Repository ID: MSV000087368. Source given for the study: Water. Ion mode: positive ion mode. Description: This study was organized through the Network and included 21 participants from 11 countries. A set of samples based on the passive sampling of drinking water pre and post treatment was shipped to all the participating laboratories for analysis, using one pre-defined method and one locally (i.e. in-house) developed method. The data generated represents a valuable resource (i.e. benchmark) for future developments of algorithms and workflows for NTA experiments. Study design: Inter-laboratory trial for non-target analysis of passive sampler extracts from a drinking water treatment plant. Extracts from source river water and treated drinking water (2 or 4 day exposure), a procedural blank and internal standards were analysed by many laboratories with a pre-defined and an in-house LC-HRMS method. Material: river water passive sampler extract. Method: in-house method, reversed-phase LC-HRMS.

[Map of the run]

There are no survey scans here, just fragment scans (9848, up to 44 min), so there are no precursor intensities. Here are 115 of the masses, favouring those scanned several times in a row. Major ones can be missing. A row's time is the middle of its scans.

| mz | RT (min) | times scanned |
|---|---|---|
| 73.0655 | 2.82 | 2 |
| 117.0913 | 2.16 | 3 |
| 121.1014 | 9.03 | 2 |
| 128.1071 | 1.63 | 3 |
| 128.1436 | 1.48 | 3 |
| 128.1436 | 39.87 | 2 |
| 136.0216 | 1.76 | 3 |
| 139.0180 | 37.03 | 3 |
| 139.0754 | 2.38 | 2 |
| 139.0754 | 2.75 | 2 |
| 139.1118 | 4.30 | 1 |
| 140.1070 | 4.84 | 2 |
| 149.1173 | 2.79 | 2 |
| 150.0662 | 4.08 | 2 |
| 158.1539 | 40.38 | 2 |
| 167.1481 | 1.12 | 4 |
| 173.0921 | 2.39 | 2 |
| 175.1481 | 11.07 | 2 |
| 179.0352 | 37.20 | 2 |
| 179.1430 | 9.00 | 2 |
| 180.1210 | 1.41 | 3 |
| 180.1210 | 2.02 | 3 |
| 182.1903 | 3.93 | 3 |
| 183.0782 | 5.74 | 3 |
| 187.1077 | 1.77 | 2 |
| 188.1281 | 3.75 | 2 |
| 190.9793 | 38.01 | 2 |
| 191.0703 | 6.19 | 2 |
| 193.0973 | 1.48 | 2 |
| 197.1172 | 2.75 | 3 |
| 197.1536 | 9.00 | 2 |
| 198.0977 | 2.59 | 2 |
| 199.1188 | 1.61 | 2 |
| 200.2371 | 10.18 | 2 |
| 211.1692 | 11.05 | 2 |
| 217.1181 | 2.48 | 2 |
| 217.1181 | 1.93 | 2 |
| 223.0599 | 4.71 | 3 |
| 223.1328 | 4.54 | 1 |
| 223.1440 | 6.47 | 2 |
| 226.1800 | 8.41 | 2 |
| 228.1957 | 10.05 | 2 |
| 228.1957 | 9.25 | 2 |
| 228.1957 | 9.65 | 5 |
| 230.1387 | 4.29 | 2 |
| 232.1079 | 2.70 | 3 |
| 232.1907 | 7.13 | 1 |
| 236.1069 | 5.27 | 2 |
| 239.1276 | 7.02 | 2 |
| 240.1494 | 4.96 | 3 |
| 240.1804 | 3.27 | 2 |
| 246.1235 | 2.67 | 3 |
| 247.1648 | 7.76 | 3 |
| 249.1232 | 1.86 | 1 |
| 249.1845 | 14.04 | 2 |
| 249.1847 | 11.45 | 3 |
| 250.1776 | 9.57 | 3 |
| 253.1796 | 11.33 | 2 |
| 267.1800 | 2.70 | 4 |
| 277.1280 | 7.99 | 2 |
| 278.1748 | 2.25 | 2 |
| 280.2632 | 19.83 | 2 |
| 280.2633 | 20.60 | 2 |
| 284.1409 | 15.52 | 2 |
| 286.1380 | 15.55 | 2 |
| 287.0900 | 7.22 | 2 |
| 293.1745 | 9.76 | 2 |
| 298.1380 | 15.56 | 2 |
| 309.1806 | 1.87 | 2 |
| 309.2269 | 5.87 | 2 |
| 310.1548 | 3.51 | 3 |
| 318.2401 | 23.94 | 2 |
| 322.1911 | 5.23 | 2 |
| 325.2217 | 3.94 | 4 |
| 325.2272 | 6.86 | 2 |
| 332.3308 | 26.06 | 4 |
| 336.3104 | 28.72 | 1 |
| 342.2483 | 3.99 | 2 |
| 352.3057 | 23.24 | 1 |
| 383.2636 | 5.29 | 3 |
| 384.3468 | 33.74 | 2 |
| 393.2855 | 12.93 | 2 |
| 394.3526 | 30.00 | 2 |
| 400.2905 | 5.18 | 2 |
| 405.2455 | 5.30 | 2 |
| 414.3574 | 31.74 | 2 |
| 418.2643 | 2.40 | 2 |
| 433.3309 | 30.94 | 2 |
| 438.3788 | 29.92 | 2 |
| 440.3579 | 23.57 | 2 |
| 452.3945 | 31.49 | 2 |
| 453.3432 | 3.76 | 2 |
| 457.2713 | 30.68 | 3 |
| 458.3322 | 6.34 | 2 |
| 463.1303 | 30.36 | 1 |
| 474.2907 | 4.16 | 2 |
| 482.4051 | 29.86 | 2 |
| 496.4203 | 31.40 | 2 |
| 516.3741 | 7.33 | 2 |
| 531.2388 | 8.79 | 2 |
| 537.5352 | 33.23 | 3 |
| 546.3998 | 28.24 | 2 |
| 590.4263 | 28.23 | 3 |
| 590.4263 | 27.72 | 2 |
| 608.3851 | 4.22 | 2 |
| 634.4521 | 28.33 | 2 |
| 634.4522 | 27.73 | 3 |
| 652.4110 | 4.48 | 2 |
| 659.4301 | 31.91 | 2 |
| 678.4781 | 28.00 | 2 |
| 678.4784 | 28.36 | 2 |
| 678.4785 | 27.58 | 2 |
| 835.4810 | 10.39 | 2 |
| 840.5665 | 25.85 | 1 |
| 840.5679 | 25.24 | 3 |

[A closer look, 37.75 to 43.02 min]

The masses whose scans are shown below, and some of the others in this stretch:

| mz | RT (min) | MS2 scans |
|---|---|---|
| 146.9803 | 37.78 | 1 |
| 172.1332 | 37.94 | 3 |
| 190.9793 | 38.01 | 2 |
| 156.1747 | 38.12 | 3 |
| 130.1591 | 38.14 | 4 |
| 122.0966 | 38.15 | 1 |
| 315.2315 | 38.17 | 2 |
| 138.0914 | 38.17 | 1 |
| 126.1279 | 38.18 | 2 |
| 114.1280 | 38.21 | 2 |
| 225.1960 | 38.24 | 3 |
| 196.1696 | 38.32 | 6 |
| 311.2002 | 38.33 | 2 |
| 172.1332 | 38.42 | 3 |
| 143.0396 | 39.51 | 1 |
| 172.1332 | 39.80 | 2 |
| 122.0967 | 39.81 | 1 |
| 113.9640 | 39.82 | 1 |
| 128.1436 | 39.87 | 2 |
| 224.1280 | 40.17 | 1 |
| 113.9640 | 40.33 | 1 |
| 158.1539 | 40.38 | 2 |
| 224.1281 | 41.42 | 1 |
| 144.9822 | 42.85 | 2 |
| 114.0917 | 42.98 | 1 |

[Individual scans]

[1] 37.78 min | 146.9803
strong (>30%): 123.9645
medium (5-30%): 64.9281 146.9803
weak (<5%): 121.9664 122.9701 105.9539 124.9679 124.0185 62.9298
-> Likely inorganic or metal-containing ion.

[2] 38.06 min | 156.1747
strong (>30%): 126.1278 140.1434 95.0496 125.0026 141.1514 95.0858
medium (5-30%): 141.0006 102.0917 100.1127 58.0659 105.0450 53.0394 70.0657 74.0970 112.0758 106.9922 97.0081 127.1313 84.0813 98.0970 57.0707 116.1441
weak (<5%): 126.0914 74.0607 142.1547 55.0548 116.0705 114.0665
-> The ion is C10H22N+.

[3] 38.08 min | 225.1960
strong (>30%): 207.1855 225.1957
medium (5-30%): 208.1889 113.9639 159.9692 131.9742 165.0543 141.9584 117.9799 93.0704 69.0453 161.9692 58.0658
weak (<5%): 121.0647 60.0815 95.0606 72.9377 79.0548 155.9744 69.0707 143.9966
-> C13H25N2O+; most likely C13H24N2O as [M+H]+. No structure assigned.
Possible structures for C13H24N2O [M+H]+ (probability):
1-(1H-imidazol-2-yl)decan-1-ol, CCCCCCCCCC(O)c1ncc[nH]1: 0.36
1-(1H-imidazol-2-yl)decan-2-ol, CCCCCCCCC(O)Cc1ncc[nH]1: 0.12
CCCCCCCCCC(O)c1cnc[nH]1 (in silico): 0.04
something else: 0.48

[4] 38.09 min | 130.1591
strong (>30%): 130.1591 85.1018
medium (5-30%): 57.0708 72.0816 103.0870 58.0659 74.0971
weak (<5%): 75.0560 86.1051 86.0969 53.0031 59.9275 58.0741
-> The ion is C8H20N+. Likely class: Organonitrogen compounds.

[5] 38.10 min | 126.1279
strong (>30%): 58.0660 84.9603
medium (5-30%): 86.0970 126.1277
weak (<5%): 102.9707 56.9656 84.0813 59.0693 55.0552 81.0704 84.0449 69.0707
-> The ion is C8H16N+. May be an in-source fragment.

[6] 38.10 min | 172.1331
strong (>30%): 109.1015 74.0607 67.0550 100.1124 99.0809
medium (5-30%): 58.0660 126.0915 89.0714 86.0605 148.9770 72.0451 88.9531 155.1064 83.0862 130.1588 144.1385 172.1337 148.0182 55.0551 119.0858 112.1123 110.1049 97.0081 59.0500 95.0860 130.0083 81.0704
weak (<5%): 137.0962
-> The ion is C9H18NO2+.

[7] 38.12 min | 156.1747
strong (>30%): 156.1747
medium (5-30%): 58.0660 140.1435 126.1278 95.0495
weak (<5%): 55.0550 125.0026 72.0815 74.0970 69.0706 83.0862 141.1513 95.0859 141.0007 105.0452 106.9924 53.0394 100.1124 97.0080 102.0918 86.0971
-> The ion is C10H22N+.
Possible structures for C10H22N [M]+ (probability):
1,1,4,4-tetramethylazepan-1-ium, CC1(C)CCC[N+](C)(C)CC1: 0.10
1,1,2,2,3,3-hexamethylpyrrolidin-1-ium, CC1(C)CC[N+](C)(C)C1(C)C: 0.04
something else: 0.86

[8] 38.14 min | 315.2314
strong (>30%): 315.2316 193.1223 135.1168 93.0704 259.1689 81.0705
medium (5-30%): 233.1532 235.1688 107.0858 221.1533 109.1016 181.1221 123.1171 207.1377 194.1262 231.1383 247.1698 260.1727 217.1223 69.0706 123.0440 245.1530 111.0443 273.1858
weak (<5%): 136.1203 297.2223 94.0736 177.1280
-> C21H31O2+; most likely C21H30O2 as [M+H]+. No structure assigned.
Possible structures for C21H30O2 [M+H]+ (probability):
delta9-Tetrahydrocannabinol, CCCCCc1cc(O)c2c(c1)OC(C)(C)C1CCC(C)=CC21: 0.21
Cannabidiol, C=C(C)C1CCC(C)=CC1c1c(O)cc(CCCCC)cc1O: 0.19
Isotetrahydrocannabinol, C=C(C)C1CCC2(C)CC1c1c(O)cc(CCCCC)cc1O2: 0.04
C=C(C)C1CCC=C(C)C1c1c(O)cc(CCCCC)cc1O: 0.04
CC=CC1CCC(C)=CC1c1c(O)cc(CCCCC)cc1O: 0.04
something else: 0.48

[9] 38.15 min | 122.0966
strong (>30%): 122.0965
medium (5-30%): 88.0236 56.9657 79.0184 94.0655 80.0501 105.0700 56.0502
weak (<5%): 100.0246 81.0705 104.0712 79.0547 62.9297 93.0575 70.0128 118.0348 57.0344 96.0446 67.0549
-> Best ion formula, uncertain: C8H12N+. The call may need more than this one scan.

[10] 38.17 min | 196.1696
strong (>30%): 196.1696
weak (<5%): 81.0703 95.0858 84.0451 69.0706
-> C12H22NO+; most likely C12H21NO as [M+H]+. No structure assigned.
Possible structures for C12H21NO [M+H]+ (probability):
Cornifronin A, CCCCC(C)C=C(C)C=CC(N)=O: 0.10
1-azacyclotridec-3-en-2-one, O=C1C=CCCCCCCCCCN1: 0.03
something else: 0.87

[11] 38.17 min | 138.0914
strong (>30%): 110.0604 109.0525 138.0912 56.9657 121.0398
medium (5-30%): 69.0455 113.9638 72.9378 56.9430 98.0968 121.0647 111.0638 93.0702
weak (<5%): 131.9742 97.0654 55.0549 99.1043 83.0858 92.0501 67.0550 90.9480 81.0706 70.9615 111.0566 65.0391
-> C8H12NO+; most likely C8H11NO as [M+H]+. No structure assigned.
Possible structures for C8H11NO [M+H]+ (probability):
4-(ethylamino)phenol, CCNc1ccc(O)cc1: 0.10
something else: 0.90

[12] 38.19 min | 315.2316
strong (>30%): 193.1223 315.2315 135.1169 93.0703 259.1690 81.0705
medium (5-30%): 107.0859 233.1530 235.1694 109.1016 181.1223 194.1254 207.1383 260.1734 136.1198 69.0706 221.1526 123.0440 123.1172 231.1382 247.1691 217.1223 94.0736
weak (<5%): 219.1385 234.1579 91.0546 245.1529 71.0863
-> C21H31O2+; most likely C21H30O2 as [M+H]+. No structure assigned.
Possible structures for C21H30O2 [M+H]+ (probability):
delta9-Tetrahydrocannabinol, CCCCCc1cc(O)c2c(c1)OC(C)(C)C1CCC(C)=CC21: 0.21
Cannabidiol, C=C(C)C1CCC(C)=CC1c1c(O)cc(CCCCC)cc1O: 0.19
Isotetrahydrocannabinol, C=C(C)C1CCC2(C)CC1c1c(O)cc(CCCCC)cc1O2: 0.04
C=C(C)C1CCC=C(C)C1c1c(O)cc(CCCCC)cc1O: 0.04
CC=CC1CCC(C)=CC1c1c(O)cc(CCCCC)cc1O: 0.04
something else: 0.48

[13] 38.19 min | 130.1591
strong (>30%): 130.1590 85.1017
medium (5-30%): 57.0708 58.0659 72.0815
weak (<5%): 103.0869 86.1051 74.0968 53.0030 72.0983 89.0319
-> The ion is C8H20N+. Likely class: Organonitrogen compounds.

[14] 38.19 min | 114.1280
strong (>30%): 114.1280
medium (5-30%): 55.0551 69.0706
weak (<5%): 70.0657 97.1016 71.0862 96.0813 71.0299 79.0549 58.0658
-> C7H16N+; most likely C7H15N as [M+H]+. No structure assigned.
Possible structures for C7H15N [M+H]+ (probability):
Azocane, C1CCCNCCC1: 0.10
2,6-Dimethylpiperidine, CC1CCCC(C)N1: 0.04
hept-6-en-1-amine, C=CCCCCCN: 0.03
N-ethenyl-3-methylbutan-1-amine, C=CNCCC(C)C: 0.03
something else: 0.80

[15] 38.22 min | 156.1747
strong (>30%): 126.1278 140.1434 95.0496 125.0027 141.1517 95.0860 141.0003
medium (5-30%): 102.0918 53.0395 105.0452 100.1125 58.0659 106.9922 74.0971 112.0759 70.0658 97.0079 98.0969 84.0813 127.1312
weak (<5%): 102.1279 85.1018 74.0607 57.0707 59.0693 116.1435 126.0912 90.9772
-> The ion is C10H22N+.

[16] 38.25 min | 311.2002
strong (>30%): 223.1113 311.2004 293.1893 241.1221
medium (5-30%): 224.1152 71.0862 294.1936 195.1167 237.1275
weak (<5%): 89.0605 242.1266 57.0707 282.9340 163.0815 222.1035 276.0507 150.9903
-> [M+H]+ of C21H26O2: Cannabinol, CCCCCc1cc(O)c2c(c1)OC(C)(C)c1ccc(C)cc1-2, or an isomer much like it.
Possible structures for C21H26O2 [M+H]+ (probability):
Cannabinol, CCCCCc1cc(O)c2c(c1)OC(C)(C)c1ccc(C)cc1-2: 0.37
Cannabinodiol, C=C(C)c1ccc(C)cc1-c1c(O)cc(CCCCC)cc1O: 0.05
6,6,10-trimethyl-3-pentylbenzo[c]chromen-1-ol, CCCCCc1cc(O)c2c(c1)OC(C)(C)c1cccc(C)c1-2: 0.04
something else: 0.54

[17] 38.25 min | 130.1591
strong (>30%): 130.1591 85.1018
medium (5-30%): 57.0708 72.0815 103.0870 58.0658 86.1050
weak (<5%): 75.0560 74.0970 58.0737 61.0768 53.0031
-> The ion is C8H20N+.

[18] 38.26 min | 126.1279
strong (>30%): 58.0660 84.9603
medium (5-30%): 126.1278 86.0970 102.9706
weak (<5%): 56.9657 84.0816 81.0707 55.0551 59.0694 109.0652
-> The ion is C8H16N+. May be an in-source fragment.

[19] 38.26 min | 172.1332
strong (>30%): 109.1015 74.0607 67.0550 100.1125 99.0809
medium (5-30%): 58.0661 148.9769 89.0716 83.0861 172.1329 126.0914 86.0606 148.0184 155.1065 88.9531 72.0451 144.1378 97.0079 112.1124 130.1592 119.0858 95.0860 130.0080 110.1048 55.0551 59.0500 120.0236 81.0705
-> The ion is C9H18NO2+.

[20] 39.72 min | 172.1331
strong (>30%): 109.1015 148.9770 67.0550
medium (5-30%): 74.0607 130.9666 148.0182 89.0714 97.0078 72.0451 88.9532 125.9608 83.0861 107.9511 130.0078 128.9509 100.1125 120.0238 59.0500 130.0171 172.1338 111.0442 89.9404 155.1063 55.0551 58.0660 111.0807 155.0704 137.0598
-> The ion is C9H18NO2+.

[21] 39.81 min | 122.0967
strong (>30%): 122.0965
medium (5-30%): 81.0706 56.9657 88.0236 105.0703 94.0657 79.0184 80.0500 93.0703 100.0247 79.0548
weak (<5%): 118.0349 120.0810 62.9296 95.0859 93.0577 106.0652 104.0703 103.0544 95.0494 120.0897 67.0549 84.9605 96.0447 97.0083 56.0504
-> Best ion formula, uncertain: C8H12N+. The call may need more than this one scan.

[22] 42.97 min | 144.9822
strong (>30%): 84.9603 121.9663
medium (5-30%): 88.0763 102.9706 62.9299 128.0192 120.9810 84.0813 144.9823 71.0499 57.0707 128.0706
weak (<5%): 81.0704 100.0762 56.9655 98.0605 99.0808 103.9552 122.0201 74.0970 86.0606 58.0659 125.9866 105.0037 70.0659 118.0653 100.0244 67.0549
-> Likely iron adduct ion: FeC3H7NO2+.

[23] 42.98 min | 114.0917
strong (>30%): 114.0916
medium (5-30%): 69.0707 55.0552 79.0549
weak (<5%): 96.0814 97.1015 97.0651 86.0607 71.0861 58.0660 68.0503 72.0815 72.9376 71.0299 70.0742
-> Likely Caprolactam, OC1=NCCCCC1 or a close isomer (C6H11NO, [M+H]+).
Possible structures for C6H11NO [M+H]+ (probability):
Caprolactam, OC1=NCCCCC1: 0.42
Cyclohexanone oxime, ON=C1CCCCC1: 0.07
something else: 0.51

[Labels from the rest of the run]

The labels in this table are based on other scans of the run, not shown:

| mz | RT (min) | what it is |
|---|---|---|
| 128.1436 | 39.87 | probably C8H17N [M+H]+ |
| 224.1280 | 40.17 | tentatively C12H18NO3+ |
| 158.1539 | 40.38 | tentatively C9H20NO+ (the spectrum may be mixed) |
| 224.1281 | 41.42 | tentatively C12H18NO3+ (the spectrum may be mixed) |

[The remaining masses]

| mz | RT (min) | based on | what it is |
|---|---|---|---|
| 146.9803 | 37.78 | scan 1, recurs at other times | probably an inorganic or metal-containing ion (perhaps background, or a peak's tail) |
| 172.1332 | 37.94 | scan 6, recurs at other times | C9H18NO2+ (perhaps background, or a peak's tail) |
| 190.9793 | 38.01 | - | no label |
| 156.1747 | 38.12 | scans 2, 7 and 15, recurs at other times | C10H22N+ (perhaps background, or a peak's tail) |
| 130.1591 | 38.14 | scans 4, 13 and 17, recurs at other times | C8H20N+ (perhaps background, or a peak's tail) |
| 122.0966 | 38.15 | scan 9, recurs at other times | tentatively C8H12N+ (perhaps background, or a peak's tail) |
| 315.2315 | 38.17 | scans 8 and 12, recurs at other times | probably C21H30O2 [M+H]+ (perhaps background, or a peak's tail) |
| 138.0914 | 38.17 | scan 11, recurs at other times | probably C8H11NO [M+H]+ (perhaps background, or a peak's tail) |
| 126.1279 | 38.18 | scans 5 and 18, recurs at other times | probably C8H16N+ (perhaps background, or a peak's tail) |
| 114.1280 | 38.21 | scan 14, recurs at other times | probably C7H15N [M+H]+ (perhaps background, or a peak's tail) |
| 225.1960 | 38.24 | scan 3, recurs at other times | probably C13H24N2O [M+H]+ (perhaps background, or a peak's tail) |
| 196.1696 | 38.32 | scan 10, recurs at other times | probably C12H21NO [M+H]+ (perhaps background, or a peak's tail) |
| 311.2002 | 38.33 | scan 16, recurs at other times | Cannabinol or an isomer, C21H26O2 [M+H]+ (perhaps background, or a peak's tail) |
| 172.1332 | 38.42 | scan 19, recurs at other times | C9H18NO2+ (perhaps background, or a peak's tail) |
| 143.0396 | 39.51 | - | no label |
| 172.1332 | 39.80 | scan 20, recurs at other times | probably C9H18NO2+ (perhaps background, or a peak's tail) |
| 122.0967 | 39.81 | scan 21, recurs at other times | tentatively C8H12N+ (perhaps background, or a peak's tail) |
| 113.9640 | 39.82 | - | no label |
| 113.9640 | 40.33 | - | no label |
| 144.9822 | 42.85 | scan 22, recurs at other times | probably an iron adduct ion (perhaps background, or a peak's tail) |
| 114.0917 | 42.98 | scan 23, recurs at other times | likely Caprolactam or an isomer, C6H11NO [M+H]+, usually a lab contaminant (perhaps background, or a peak's tail) |